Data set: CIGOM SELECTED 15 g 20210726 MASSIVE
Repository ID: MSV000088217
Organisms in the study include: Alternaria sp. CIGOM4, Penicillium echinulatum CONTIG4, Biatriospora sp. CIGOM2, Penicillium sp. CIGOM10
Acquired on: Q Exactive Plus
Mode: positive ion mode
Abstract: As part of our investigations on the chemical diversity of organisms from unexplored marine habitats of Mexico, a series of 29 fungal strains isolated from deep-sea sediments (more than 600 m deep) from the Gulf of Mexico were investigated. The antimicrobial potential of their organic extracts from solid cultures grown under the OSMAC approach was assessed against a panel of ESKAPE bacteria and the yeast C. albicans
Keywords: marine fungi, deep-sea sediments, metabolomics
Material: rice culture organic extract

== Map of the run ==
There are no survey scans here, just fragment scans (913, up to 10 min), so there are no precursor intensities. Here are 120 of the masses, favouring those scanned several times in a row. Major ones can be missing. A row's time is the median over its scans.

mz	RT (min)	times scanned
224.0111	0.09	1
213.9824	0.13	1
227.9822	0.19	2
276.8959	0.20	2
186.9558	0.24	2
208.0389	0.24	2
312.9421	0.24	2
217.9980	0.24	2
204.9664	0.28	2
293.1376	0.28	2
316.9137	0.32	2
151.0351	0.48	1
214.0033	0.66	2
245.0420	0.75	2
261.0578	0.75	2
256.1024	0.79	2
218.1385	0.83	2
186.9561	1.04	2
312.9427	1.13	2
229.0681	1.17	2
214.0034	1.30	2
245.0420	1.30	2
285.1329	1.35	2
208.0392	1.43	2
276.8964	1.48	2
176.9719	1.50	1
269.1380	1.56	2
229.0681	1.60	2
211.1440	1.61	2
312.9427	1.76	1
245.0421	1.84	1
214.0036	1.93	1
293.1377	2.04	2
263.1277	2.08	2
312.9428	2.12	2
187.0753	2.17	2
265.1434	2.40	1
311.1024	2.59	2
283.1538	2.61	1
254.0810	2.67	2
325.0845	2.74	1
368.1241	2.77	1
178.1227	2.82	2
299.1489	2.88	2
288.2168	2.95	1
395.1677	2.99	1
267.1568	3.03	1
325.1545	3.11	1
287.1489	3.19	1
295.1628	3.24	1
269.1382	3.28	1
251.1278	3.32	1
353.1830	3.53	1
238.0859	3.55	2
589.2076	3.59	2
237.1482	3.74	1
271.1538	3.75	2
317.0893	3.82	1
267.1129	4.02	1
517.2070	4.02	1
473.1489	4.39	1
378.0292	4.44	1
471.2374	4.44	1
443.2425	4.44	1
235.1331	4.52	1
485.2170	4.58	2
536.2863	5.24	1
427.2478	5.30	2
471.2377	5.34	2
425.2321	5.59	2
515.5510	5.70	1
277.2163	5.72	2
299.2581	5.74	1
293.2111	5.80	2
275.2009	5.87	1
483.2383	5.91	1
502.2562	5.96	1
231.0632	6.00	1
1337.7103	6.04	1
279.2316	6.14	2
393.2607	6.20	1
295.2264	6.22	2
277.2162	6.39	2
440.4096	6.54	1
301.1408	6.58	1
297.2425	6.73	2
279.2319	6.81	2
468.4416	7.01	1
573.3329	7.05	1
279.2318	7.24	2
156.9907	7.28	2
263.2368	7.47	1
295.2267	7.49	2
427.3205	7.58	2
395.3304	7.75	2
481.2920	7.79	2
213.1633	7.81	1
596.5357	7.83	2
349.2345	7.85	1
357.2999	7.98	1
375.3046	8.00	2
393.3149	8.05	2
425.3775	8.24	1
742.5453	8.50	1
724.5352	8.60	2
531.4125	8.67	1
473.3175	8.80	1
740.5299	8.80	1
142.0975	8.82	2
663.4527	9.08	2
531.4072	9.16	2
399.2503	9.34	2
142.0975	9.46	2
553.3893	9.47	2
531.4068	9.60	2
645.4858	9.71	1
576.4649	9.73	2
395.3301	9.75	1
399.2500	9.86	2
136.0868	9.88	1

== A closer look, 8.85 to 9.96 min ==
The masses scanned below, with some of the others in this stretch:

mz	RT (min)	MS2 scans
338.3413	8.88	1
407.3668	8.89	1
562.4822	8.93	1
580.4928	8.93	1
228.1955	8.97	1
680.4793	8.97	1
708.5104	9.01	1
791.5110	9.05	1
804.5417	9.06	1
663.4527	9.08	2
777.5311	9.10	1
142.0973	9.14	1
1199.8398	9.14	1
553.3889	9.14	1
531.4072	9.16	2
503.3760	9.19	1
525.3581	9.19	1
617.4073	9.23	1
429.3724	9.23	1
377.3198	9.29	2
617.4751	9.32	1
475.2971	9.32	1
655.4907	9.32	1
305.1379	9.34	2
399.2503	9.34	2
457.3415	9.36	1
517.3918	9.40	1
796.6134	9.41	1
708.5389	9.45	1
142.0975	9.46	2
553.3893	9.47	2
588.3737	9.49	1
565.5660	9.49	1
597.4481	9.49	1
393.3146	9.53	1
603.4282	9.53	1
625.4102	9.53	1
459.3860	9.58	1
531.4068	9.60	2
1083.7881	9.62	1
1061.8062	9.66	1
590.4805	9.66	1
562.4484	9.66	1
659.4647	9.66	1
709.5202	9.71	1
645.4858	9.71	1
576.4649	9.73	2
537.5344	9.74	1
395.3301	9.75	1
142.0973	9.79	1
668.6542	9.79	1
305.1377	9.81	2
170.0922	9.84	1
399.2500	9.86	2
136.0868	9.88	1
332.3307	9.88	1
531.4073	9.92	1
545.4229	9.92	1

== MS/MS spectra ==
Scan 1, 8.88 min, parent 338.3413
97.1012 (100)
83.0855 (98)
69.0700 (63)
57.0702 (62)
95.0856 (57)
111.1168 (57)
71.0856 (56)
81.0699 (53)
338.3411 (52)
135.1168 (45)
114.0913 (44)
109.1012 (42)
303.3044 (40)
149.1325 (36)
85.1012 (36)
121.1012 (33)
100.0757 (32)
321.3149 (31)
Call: Lipid FA 22:1 amide (C22H43NO, [M+H]+), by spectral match. The chain is known only by its carbons and double bonds.
Assigned peaks: 338.3411: precursor; 321.3149: C22H41O+ loss of NH3; 303.3044: C22H39+ loss of H2O + NH3; 149.1325: C11H17+; 135.1168: C10H15+; 121.1012: C9H13+; 114.0913: C6H12NO+; 111.1168: C8H15+; 109.1012: C8H13+; 100.0757: C5H10NO+; 97.1012: C7H13+; 95.0856: C7H11+; 85.1012: C6H13+; 83.0855: C6H11+; 81.0699: C6H9+; 71.0856: C5H11+; 69.0700: C5H9+; 57.0702: C4H9+

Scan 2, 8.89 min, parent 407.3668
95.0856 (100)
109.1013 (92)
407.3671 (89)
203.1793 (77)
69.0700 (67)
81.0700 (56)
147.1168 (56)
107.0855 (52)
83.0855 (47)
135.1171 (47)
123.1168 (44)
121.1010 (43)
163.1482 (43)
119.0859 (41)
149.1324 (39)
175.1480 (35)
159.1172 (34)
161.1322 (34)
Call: Composition C30H47+; not identified further.
Assigned peaks: 407.3671: precursor; 203.1793: C15H23+; 175.1480: C13H19+; 163.1482: C12H19+; 161.1322: C12H17+; 159.1172: C12H15+; 149.1324: C11H17+; 147.1168: C11H15+; 135.1171: C10H15+; 123.1168: C9H15+; 121.1010: C9H13+; 119.0859: C9H11+; 109.1013: C8H13+; 107.0855: C8H11+; 95.0856: C7H11+; 83.0855: C6H11+; 81.0700: C6H9+; 69.0700: C5H9+

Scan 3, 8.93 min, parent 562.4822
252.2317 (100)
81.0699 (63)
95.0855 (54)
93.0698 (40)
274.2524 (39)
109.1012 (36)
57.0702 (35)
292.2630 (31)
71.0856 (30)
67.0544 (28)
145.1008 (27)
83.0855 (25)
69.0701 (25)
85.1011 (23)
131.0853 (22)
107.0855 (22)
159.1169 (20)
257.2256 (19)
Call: Tentatively the lipid Cer 35:4;O3 (C35H63NO4, [M+H]+).
Assigned peaks: 292.2630: C19H34NO+; 274.2524: C19H32N+; 257.2256: C19H29+; 252.2317: C16H30NO+; 159.1169: C12H15+; 145.1008: C11H13+; 131.0853: C10H11+; 109.1012: C8H13+; 107.0855: C8H11+; 95.0855: C7H11+; 93.0698: C7H9+; 85.1011: C6H13+; 83.0855: C6H11+; 81.0699: C6H9+; 71.0856: C5H11+; 69.0701: C5H9+; 67.0544: C5H7+; 57.0702: C4H9+

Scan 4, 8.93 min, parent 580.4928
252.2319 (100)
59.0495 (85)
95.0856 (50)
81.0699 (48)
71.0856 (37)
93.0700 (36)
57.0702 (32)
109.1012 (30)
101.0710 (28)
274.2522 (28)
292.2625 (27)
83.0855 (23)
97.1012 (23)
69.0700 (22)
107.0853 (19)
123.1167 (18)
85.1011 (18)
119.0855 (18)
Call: Ion formula probably C35H66NO5+.
Assigned peaks: 274.2522: C19H32N+; 252.2319: C16H30NO+; 123.1167: C9H15+; 119.0855: C9H11+; 109.1012: C8H13+; 107.0853: C8H11+; 97.1012: C7H13+; 95.0856: C7H11+; 93.0700: C7H9+; 85.1011: C6H13+; 83.0855: C6H11+; 81.0699: C6H9+; 71.0856: C5H11+; 69.0700: C5H9+; 59.0495: C3H7O+; 57.0702: C4H9+

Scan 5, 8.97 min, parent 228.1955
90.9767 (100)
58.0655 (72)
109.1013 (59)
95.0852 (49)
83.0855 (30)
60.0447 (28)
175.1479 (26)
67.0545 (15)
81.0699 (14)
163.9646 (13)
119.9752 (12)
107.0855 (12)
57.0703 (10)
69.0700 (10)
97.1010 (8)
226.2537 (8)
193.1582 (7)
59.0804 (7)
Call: Composition C13H26NO2+; not identified further.
Assigned peaks: 193.1582: C13H21O+ loss of H2O + NH3; 175.1479: C13H19+ loss of 2 H2O + NH3; 109.1013: C8H13+; 107.0855: C8H11+; 97.1010: C7H13+; 95.0852: C7H11+; 83.0855: C6H11+; 81.0699: C6H9+; 69.0700: C5H9+; 67.0545: C5H7+; 60.0447: C2H6NO+; 58.0655: C3H8N+; 57.0703: C4H9+

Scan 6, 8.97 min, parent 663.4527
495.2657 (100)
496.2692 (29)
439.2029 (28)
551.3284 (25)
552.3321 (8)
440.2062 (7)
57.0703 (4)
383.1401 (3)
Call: [M+H]+ of C42H63O4P, probably Tris(2,4-di-tert-butylphenyl)phosphate, CC(C)(C)c1ccc(OP(=O)(Oc2ccc(C(C)(C)C)cc2C(C)(C)C)Oc2ccc(C(C)(C)C)cc2C(C)(C)C)c(C(C)(C)C)c1.
Structure candidates for C42H63O4P [M+H]+, most likely first: 0.83 Tris(2,4-di-tert-butylphenyl)phosphate, CC(C)(C)c1ccc(OP(=O)(Oc2ccc(C(C)(C)C)cc2C(C)(C)C)Oc2ccc(C(C)(C)C)cc2C(C)(C)C)c(C(C)(C)C)c1; 0.17 something else
Assigned peaks: 551.3284: C34H48O4P+; 495.2657: C30H40O4P+; 439.2029: C26H32O4P+

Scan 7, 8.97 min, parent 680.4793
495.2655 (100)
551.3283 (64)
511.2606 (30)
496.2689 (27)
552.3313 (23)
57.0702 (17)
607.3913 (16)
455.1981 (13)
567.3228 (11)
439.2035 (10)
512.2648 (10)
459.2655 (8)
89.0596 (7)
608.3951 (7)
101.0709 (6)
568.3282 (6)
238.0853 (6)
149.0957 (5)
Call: [M+NH4]+ of C42H63O4P; a weak lead is Tris(2,4-di-tert-butylphenyl)phosphate, CC(C)(C)c1ccc(OP(=O)(Oc2ccc(C(C)(C)C)cc2C(C)(C)C)Oc2ccc(C(C)(C)C)cc2C(C)(C)C)c(C(C)(C)C)c1 or something close to it.
Structure candidates for C42H63O4P [M+NH4]+, most likely first: 0.13 Tris(2,4-di-tert-butylphenyl)phosphate, CC(C)(C)c1ccc(OP(=O)(Oc2ccc(C(C)(C)C)cc2C(C)(C)C)Oc2ccc(C(C)(C)C)cc2C(C)(C)C)c(C(C)(C)C)c1; 0.03 tris(3,5-ditert-butylphenyl) phosphate, CC(C)(C)c1cc(OP(=O)(Oc2cc(C(C)(C)C)cc(C(C)(C)C)c2)Oc2cc(C(C)(C)C)cc(C(C)(C)C)c2)cc(C(C)(C)C)c1; 0.84 something else
Assigned peaks: 607.3913: C38H56O4P+ loss of C4H11N; 551.3283: C34H48O4P+; 495.2655: C30H40O4P+; 459.2655: C27H40O4P+; 439.2035: C26H32O4P+; 149.0957: C10H13O+; 57.0702: C4H9+

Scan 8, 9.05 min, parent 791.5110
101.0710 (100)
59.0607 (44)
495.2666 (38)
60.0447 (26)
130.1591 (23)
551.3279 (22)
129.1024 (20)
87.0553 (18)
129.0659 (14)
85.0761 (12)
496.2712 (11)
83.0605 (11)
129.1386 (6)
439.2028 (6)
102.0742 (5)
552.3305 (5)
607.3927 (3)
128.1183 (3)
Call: Small ions: 130.1591 C8H20N+, 129.1386 C7H17N2+, 129.1024 C6H13N2O+, 129.0659 C5H9N2O2+, 101.0710 C4H9N2O+, 87.0553 C3H7N2O+, 85.0761 C4H9N2+, 83.0605 C4H7N2+, 60.0447 C2H6NO+, 59.0607 C2H7N2+.

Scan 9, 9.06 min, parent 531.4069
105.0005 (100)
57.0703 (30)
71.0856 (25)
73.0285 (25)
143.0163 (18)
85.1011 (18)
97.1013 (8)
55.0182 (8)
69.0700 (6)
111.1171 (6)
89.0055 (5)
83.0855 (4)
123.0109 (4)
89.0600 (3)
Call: Likely CCCCCCCCCCCCOC(=O)CCSCCC(=O)OCCCCCCC(O)CCCCC or a close isomer (C30H58O5S, [M+H]+).
Assigned peaks: 143.0163: C6H7O2S+; 123.0109: C3H7O3S+; 111.1171: C8H15+; 105.0005: C3H5O2S+; 97.1013: C7H13+; 89.0055: C3H5OS+; 85.1011: C6H13+; 83.0855: C6H11+; 73.0285: C3H5O2+; 71.0856: C5H11+; 69.0700: C5H9+; 57.0703: C4H9+; 55.0182: C3H3O+

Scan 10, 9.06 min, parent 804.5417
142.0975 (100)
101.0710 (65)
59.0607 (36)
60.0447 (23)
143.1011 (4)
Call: Small ions: 142.0975 C6H12N3O+, 101.0710 C4H9N2O+, 60.0447 C2H6NO+, 59.0607 C2H7N2+.

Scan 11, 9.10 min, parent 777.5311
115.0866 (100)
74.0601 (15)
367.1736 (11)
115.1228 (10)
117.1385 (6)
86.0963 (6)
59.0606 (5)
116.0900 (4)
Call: Small ions: 117.1385 C6H17N2+, 115.1228 C6H15N2+, 115.0866 C5H11N2O+, 86.0963 C5H12N+, 74.0601 C3H8NO+.

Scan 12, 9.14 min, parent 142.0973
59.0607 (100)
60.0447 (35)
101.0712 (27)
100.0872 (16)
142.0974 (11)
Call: Likely formula C6H11N3O ([M+H]+, ion C6H12N3O+). Class: Carboxylic acids and derivatives.
Assigned peaks: 142.0974: precursor; 101.0712: C4H9N2O+ loss of C2H3N; 100.0872: C4H10N3+ loss of C2H2O; 60.0447: C2H6NO+ loss of C4H6N2; 59.0607: C2H7N2+ loss of C4H5NO

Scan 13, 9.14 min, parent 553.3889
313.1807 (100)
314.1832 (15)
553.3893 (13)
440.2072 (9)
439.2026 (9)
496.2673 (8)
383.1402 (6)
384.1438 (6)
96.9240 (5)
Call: Comes out with scan 9, and the two masses fit one molecule, C30H58O5S, as [M+H]+ there and [M+Na]+ here. That would make the ion C30H58NaO5S+.
Structure candidates for C30H58O5S [M+Na]+, most likely first: 0.37 Didodecyl 3,3'-sulphinylbispropionate, CCCCCCCCCCCCOC(=O)CC[S+]([O-])CCC(=O)OCCCCCCCCCCCC; 0.63 something else
Assigned peaks: 553.3893: precursor; 313.1807: C15H30NaO3S+

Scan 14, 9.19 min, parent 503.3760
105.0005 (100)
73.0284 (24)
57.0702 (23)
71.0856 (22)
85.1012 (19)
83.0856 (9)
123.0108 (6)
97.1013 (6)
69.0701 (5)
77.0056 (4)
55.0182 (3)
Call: Ion formula probably C28H55O5S+.
Assigned peaks: 123.0108: C3H7O3S+; 105.0005: C3H5O2S+; 97.1013: C7H13+; 85.1012: C6H13+; 83.0856: C6H11+; 73.0284: C3H5O2+; 71.0856: C5H11+; 69.0701: C5H9+; 57.0702: C4H9+

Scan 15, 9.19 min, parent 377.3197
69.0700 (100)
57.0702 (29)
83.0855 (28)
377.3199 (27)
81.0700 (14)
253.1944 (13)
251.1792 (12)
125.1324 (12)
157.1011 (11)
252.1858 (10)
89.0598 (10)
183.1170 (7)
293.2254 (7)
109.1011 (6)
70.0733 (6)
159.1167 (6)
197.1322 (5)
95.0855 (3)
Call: Composition C28H41+; not identified further.
Assigned peaks: 377.3199: precursor; 293.2254: C22H29+ loss of C6H12; 253.1944: C19H25+; 251.1792: C19H23+; 197.1322: C15H17+; 183.1170: C14H15+; 159.1167: C12H15+; 157.1011: C12H13+; 125.1324: C9H17+; 109.1011: C8H13+; 83.0855: C6H11+; 81.0700: C6H9+; 69.0700: C5H9+; 57.0702: C4H9+

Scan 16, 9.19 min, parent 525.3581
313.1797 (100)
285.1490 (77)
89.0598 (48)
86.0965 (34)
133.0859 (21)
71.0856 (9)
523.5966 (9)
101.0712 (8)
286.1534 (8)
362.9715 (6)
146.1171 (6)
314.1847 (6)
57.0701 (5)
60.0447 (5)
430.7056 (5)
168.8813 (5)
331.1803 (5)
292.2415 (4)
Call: Small ions: 146.1171 C7H16NO2+, 133.0859 C6H13O3+, 101.0712 C4H9N2O+, 89.0598 C4H9O2+, 86.0965 C5H12N+, 71.0856 C5H11+, 60.0447 C2H6NO+, 57.0701 C4H9+.

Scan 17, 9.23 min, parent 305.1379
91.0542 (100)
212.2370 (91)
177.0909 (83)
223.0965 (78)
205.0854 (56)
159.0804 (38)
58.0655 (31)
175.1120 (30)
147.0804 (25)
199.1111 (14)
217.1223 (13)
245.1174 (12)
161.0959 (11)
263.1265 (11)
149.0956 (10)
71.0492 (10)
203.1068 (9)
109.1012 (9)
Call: Ion formula probably C17H21O5+.
Assigned peaks: 245.1174: C15H17O3+ loss of C2H4O2; 223.0965: C12H15O4+ loss of C5H6O; 217.1223: C14H17O2+ loss of C3H4O3; 205.0854: C12H13O3+; 203.1068: C13H15O2+; 199.1111: C14H15O+; 177.0909: C11H13O2+; 175.1120: C12H15O+; 161.0959: C11H13O+; 159.0804: C11H11O+; 149.0956: C10H13O+; 147.0804: C10H11O+; 109.1012: C8H13+; 91.0542: C7H7+; 71.0492: C4H7O+

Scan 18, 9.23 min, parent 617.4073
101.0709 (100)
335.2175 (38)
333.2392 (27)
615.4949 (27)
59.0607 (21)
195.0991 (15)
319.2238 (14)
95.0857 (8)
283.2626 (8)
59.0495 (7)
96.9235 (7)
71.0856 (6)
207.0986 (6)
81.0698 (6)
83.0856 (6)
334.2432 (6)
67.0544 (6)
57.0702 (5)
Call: Small ions: 101.0709 C4H9N2O+, 95.0857 C7H11+, 83.0856 C6H11+, 81.0698 C6H9+, 71.0856 C5H11+, 67.0544 C5H7+, 59.0607 C2H7N2+, 59.0495 C3H7O+, 57.0702 C4H9+.

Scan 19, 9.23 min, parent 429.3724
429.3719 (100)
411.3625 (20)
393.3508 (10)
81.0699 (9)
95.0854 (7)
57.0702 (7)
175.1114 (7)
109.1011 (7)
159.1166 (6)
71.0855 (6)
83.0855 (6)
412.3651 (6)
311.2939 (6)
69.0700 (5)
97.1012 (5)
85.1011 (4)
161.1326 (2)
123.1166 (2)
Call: Likely formula C29H48O2 ([M+H]+, ion C29H49O2+). Class: Steroids and steroid derivatives.
Structure candidates for C29H48O2 [M+H]+, most likely first: 0.22 CCC(CCC(C)C1CCC2C3C(=O)C=C4CC(O)CCC4(C)C3CCC12C)C(C)C; 0.10 6alpha-hydroxystigmast-4-en-3-one, CCC(CCC(C)C1CCC2C3CC(O)C4=CC(=O)CCC4(C)C3CCC12C)C(C)C; 0.05 CCC(CCC(C)C1CCC2C3C(C=O)=C4CC(O)CCC4(C)C3CCC12C)C(C)C; 0.63 something else
Assigned peaks: 429.3719: precursor; 411.3625: C29H47O+ loss of H2O; 393.3508: C29H45+ loss of 2 H2O; 311.2939: C20H39O2+; 175.1114: C12H15O+; 161.1326: C12H17+; 159.1166: C12H15+; 123.1166: C9H15+; 109.1011: C8H13+; 97.1012: C7H13+; 95.0854: C7H11+; 85.1011: C6H13+; 83.0855: C6H11+; 81.0699: C6H9+; 71.0855: C5H11+; 69.0700: C5H9+; 57.0702: C4H9+

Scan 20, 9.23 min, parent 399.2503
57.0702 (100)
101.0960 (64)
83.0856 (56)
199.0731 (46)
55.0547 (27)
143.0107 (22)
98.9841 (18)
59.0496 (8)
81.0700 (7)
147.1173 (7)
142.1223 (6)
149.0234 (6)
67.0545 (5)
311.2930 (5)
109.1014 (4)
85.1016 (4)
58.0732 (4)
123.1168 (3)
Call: Neutral formula C18H39O7P ([M+H]+); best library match Tri(butoxyethyl)phosphate, SMILES CCCCOCCOP(=O)(OCCOCCCC)OCCOCCCC.
Assigned peaks: 199.0731: C6H16O5P+; 143.0107: C2H8O5P+; 101.0960: C6H13O+ from *CCOCCCC; 98.9841: H4O4P+; 83.0856: C6H11+; 59.0496: C3H7O+; 57.0702: C4H9+ from *CCCC; 55.0547: C4H7+

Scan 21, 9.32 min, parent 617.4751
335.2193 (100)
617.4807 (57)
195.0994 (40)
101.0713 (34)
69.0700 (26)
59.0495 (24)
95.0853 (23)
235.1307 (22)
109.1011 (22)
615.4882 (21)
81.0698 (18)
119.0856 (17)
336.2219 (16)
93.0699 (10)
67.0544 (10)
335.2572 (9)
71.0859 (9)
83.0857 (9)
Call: Small ions: 119.0856 C9H11+, 109.1011 C8H13+, 101.0713 C4H9N2O+, 95.0853 C7H11+, 93.0699 C7H9+, 83.0857 C6H11+, 81.0698 C6H9+, 71.0859 C5H11+, 69.0700 C5H9+, 67.0544 C5H7+, 59.0495 C3H7O+.

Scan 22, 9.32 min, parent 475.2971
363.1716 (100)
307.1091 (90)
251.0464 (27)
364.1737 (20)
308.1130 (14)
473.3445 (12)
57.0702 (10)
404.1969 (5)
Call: Likely formula C28H43O4P ([M+H]+, ion C28H44O4P+).
Assigned peaks: 363.1716: C20H28O4P+; 307.1091: C16H20O4P+; 251.0464: C12H12O4P+; 57.0702: C4H9+

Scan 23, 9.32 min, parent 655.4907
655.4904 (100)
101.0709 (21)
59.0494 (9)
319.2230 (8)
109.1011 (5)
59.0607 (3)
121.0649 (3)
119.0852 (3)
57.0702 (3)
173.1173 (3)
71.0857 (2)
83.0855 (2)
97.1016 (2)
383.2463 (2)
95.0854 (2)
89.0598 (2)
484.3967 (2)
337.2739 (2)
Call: Small ions: 173.1173 C9H17O3+, 121.0649 C8H9O+, 119.0852 C9H11+, 109.1011 C8H13+, 101.0709 C4H9N2O+, 97.1016 C7H13+, 95.0854 C7H11+, 89.0598 C4H9O2+, 83.0855 C6H11+, 71.0857 C5H11+, 59.0607 C2H7N2+, 59.0494 C3H7O+, 57.0702 C4H9+.

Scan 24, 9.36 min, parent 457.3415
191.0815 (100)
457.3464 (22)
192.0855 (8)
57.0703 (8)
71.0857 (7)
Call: Candidate ion formulas, none certain: C28H45N2O3+ 0.73. The first would be C28H44N2O3 as [M+H]+. Under C28H45N2O3+: assigned ions: 191.0815 C10H11N2O2+, 71.0857 C5H11+, 57.0703 C4H9+.

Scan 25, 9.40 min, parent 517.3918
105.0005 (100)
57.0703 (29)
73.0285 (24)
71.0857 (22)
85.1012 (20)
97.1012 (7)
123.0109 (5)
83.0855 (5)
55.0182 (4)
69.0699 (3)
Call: Composition C29H57O5S+; not identified further. Class: Carboxylic acids and derivatives.
Assigned peaks: 123.0109: C3H7O3S+; 105.0005: C3H5O2S+; 97.1012: C7H13+; 85.1012: C6H13+; 83.0855: C6H11+; 73.0285: C3H5O2+; 71.0857: C5H11+; 57.0703: C4H9+; 55.0182: C3H3O+

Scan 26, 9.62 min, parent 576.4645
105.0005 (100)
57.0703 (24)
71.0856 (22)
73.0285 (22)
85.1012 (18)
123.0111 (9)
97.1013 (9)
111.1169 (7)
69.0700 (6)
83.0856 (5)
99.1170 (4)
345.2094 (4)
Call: Likely formula C32H62O5S ([M+NH4]+, ion C32H66NO5S+).
Structure candidates for C32H62O5S [M+NH4]+, most likely first: 0.20 CCCCCCCCCCCCCCOC(=O)CCS(=O)CCC(=O)OCCCCCCCCCCCC (in silico); 0.80 something else
Assigned peaks: 123.0111: C3H7O3S+; 111.1169: C8H15+; 105.0005: C3H5O2S+; 99.1170: C7H15+; 97.1013: C7H13+; 85.1012: C6H13+; 83.0856: C6H11+; 73.0285: C3H5O2+; 71.0856: C5H11+; 69.0700: C5H9+; 57.0703: C4H9+

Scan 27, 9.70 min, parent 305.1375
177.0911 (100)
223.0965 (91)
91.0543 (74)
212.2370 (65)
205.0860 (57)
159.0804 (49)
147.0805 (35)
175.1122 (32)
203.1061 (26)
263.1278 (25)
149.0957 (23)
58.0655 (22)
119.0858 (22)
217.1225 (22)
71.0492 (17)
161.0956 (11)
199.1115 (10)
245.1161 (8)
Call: Ion formula probably C17H21O5+.
Assigned peaks: 263.1278: C15H19O4+ loss of C2H2O; 223.0965: C12H15O4+ loss of C5H6O; 217.1225: C14H17O2+ loss of C3H4O3; 205.0860: C12H13O3+; 203.1061: C13H15O2+; 199.1115: C14H15O+; 177.0911: C11H13O2+; 175.1122: C12H15O+; 161.0956: C11H13O+; 159.0804: C11H11O+; 149.0957: C10H13O+; 147.0805: C10H11O+; 119.0858: C9H11+; 91.0543: C7H7+; 71.0492: C4H7O+

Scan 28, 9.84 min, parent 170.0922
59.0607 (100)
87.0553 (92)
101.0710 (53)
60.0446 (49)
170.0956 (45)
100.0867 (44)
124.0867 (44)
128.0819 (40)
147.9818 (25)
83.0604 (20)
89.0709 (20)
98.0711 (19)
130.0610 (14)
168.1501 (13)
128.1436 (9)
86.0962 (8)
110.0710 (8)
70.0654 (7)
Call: Composition C7H12N3O2+; not identified further.
Assigned peaks: 130.0610: C4H8N3O2+ loss of C3H4; 128.0819: C5H10N3O+ loss of C2H2O; 124.0867: C6H10N3+ loss of CH2O2; 110.0710: C5H8N3+ loss of C2H4O2; 101.0710: C4H9N2O+ loss of C3H3NO; 100.0867: C4H10N3+ loss of C3H2O2; 98.0711: C4H8N3+ loss of C3H4O2; 89.0709: C3H9N2O+ loss of C4H3NO; 87.0553: C3H7N2O+ loss of C4H5NO; 86.0962: C5H12N+ loss of C2N2O2; 83.0604: C4H7N2+ loss of C3H5NO2; 70.0654: C4H8N+; 60.0446: C2H6NO+; 59.0607: C2H7N2+

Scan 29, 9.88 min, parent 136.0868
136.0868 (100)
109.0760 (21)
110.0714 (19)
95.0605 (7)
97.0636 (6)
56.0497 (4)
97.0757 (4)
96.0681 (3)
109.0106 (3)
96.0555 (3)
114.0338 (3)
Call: Composition C7H10N3+; not identified further.
Assigned peaks: 136.0868: precursor; 110.0714: C5H8N3+ loss of C2H2; 109.0760: C6H9N2+ loss of HCN; 97.0757: C5H9N2+ loss of C2HN; 96.0555: C4H6N3+ loss of C3H4; 95.0605: C5H7N2+ loss of C2H3N; 56.0497: C3H6N+ loss of C4H4N2

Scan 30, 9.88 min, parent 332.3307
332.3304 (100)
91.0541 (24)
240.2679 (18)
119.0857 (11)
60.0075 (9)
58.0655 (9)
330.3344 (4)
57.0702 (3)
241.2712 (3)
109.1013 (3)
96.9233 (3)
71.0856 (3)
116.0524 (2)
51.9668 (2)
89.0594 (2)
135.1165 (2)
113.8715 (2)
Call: Composition C23H42N+; not identified further.
Assigned peaks: 332.3304: precursor; 240.2679: C16H34N+ loss of C7H8; 135.1165: C10H15+; 119.0857: C9H11+; 109.1013: C8H13+; 91.0541: C7H7+; 71.0856: C5H11+; 58.0655: C3H8N+; 57.0702: C4H9+

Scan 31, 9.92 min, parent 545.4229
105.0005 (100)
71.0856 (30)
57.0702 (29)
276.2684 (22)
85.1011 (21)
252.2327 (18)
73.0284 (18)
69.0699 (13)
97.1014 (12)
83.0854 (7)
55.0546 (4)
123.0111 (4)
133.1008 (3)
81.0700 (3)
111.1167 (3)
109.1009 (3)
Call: Composition C31H61O5S+; not identified further. Class: Carboxylic acids and derivatives.
Assigned peaks: 105.0005: C3H5O2S+; 97.1014: C7H13+; 85.1011: C6H13+; 83.0854: C6H11+; 73.0284: C3H5O2+; 71.0856: C5H11+; 69.0699: C5H9+; 57.0702: C4H9+

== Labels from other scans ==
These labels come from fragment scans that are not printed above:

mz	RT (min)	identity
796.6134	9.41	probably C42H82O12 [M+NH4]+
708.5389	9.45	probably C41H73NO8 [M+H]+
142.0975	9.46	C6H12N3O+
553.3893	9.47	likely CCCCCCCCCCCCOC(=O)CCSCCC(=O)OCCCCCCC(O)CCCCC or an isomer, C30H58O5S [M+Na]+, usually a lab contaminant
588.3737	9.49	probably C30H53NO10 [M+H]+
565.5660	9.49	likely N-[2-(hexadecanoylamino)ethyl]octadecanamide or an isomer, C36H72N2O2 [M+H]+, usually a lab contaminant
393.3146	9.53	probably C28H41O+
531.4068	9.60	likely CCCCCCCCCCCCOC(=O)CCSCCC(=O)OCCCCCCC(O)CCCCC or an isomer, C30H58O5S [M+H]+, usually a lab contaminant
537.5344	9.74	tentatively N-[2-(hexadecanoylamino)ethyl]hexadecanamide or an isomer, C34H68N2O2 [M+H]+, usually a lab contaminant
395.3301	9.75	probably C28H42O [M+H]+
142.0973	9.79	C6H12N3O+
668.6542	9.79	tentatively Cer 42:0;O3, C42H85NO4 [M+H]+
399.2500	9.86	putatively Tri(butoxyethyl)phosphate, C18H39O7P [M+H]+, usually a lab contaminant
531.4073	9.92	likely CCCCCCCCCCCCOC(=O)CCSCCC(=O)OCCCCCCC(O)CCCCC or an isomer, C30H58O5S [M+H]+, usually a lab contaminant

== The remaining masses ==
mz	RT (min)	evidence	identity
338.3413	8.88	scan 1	putatively FA 22:1 amide, C22H43NO [M+H]+, usually a lab contaminant
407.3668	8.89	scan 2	C30H47+
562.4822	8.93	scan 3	tentatively Cer 35:4;O3, C35H63NO4 [M+H]+
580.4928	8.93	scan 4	tentatively C35H66NO5+
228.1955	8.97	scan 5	C13H26NO2+
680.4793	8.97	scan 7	tentatively Tris(2,4-di-tert-butylphenyl)phosphate or an isomer, C42H63O4P [M+NH4]+, usually a lab contaminant
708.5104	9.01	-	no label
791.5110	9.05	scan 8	no label
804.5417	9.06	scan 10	no label
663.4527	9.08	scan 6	likely Tris(2,4-di-tert-butylphenyl)phosphate, C42H63O4P [M+H]+, usually a lab contaminant
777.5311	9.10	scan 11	no label
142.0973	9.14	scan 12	probably C6H11N3O [M+H]+
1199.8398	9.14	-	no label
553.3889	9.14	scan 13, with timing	probably [M+Na]+ of the molecule that gives 531.4072 (likely CCCCCCCCCCCCOC(=O)CCSCCC(=O)OCCCCCCC(O)CCCCC or an isomer), usually a lab contaminant
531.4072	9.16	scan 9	likely CCCCCCCCCCCCOC(=O)CCSCCC(=O)OCCCCCCC(O)CCCCC or an isomer, C30H58O5S [M+H]+, usually a lab contaminant
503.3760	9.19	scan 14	tentatively C28H55O5S+
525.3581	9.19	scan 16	no label
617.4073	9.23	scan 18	no label
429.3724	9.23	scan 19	probably C29H48O2 [M+H]+
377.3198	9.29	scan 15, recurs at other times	C28H41+ (perhaps background, or a peak's tail)
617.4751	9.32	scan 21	no label
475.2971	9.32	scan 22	probably C28H43O4P [M+H]+
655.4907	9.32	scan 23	no label
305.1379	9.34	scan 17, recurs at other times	tentatively C17H21O5+ (perhaps background, or a peak's tail)
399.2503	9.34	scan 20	putatively Tri(butoxyethyl)phosphate, C18H39O7P [M+H]+, usually a lab contaminant
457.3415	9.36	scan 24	no label
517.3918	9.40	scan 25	C29H57O5S+
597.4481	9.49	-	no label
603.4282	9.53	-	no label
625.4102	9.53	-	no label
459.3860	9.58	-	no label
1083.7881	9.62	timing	probably [2M+Na]+ of the molecule that gives 531.4068 (likely CCCCCCCCCCCCOC(=O)CCSCCC(=O)OCCCCCCC(O)CCCCC or an isomer), usually a lab contaminant
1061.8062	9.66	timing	probably [2M+H]+ of the molecule that gives 531.4068 (likely CCCCCCCCCCCCOC(=O)CCSCCC(=O)OCCCCCCC(O)CCCCC or an isomer), usually a lab contaminant
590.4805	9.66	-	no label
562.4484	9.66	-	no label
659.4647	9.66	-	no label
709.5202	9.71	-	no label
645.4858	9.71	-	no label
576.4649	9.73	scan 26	probably C32H62O5S [M+NH4]+
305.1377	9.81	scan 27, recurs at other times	tentatively C17H21O5+ (perhaps background, or a peak's tail)
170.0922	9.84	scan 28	C7H12N3O2+
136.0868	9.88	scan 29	C7H10N3+
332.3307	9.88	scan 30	C23H42N+
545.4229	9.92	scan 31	C31H61O5S+

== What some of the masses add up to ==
- At 9.16 min, 2 masses probably come from one molecule, likely CCCCCCCCCCCCOC(=O)CCSCCC(=O)OCCCCCCC(O)CCCCC or an isomer (C30H58O5S), usually a lab contaminant: 531.4072 [M+H]+ and 553.3889 [M+Na]+.
- At 9.60 min, 3 masses probably come from one molecule, likely CCCCCCCCCCCCOC(=O)CCSCCC(=O)OCCCCCCC(O)CCCCC or an isomer (C30H58O5S), usually a lab contaminant: 531.4068 [M+H]+, 1061.8062 [2M+H]+ and 1083.7881 [2M+Na]+.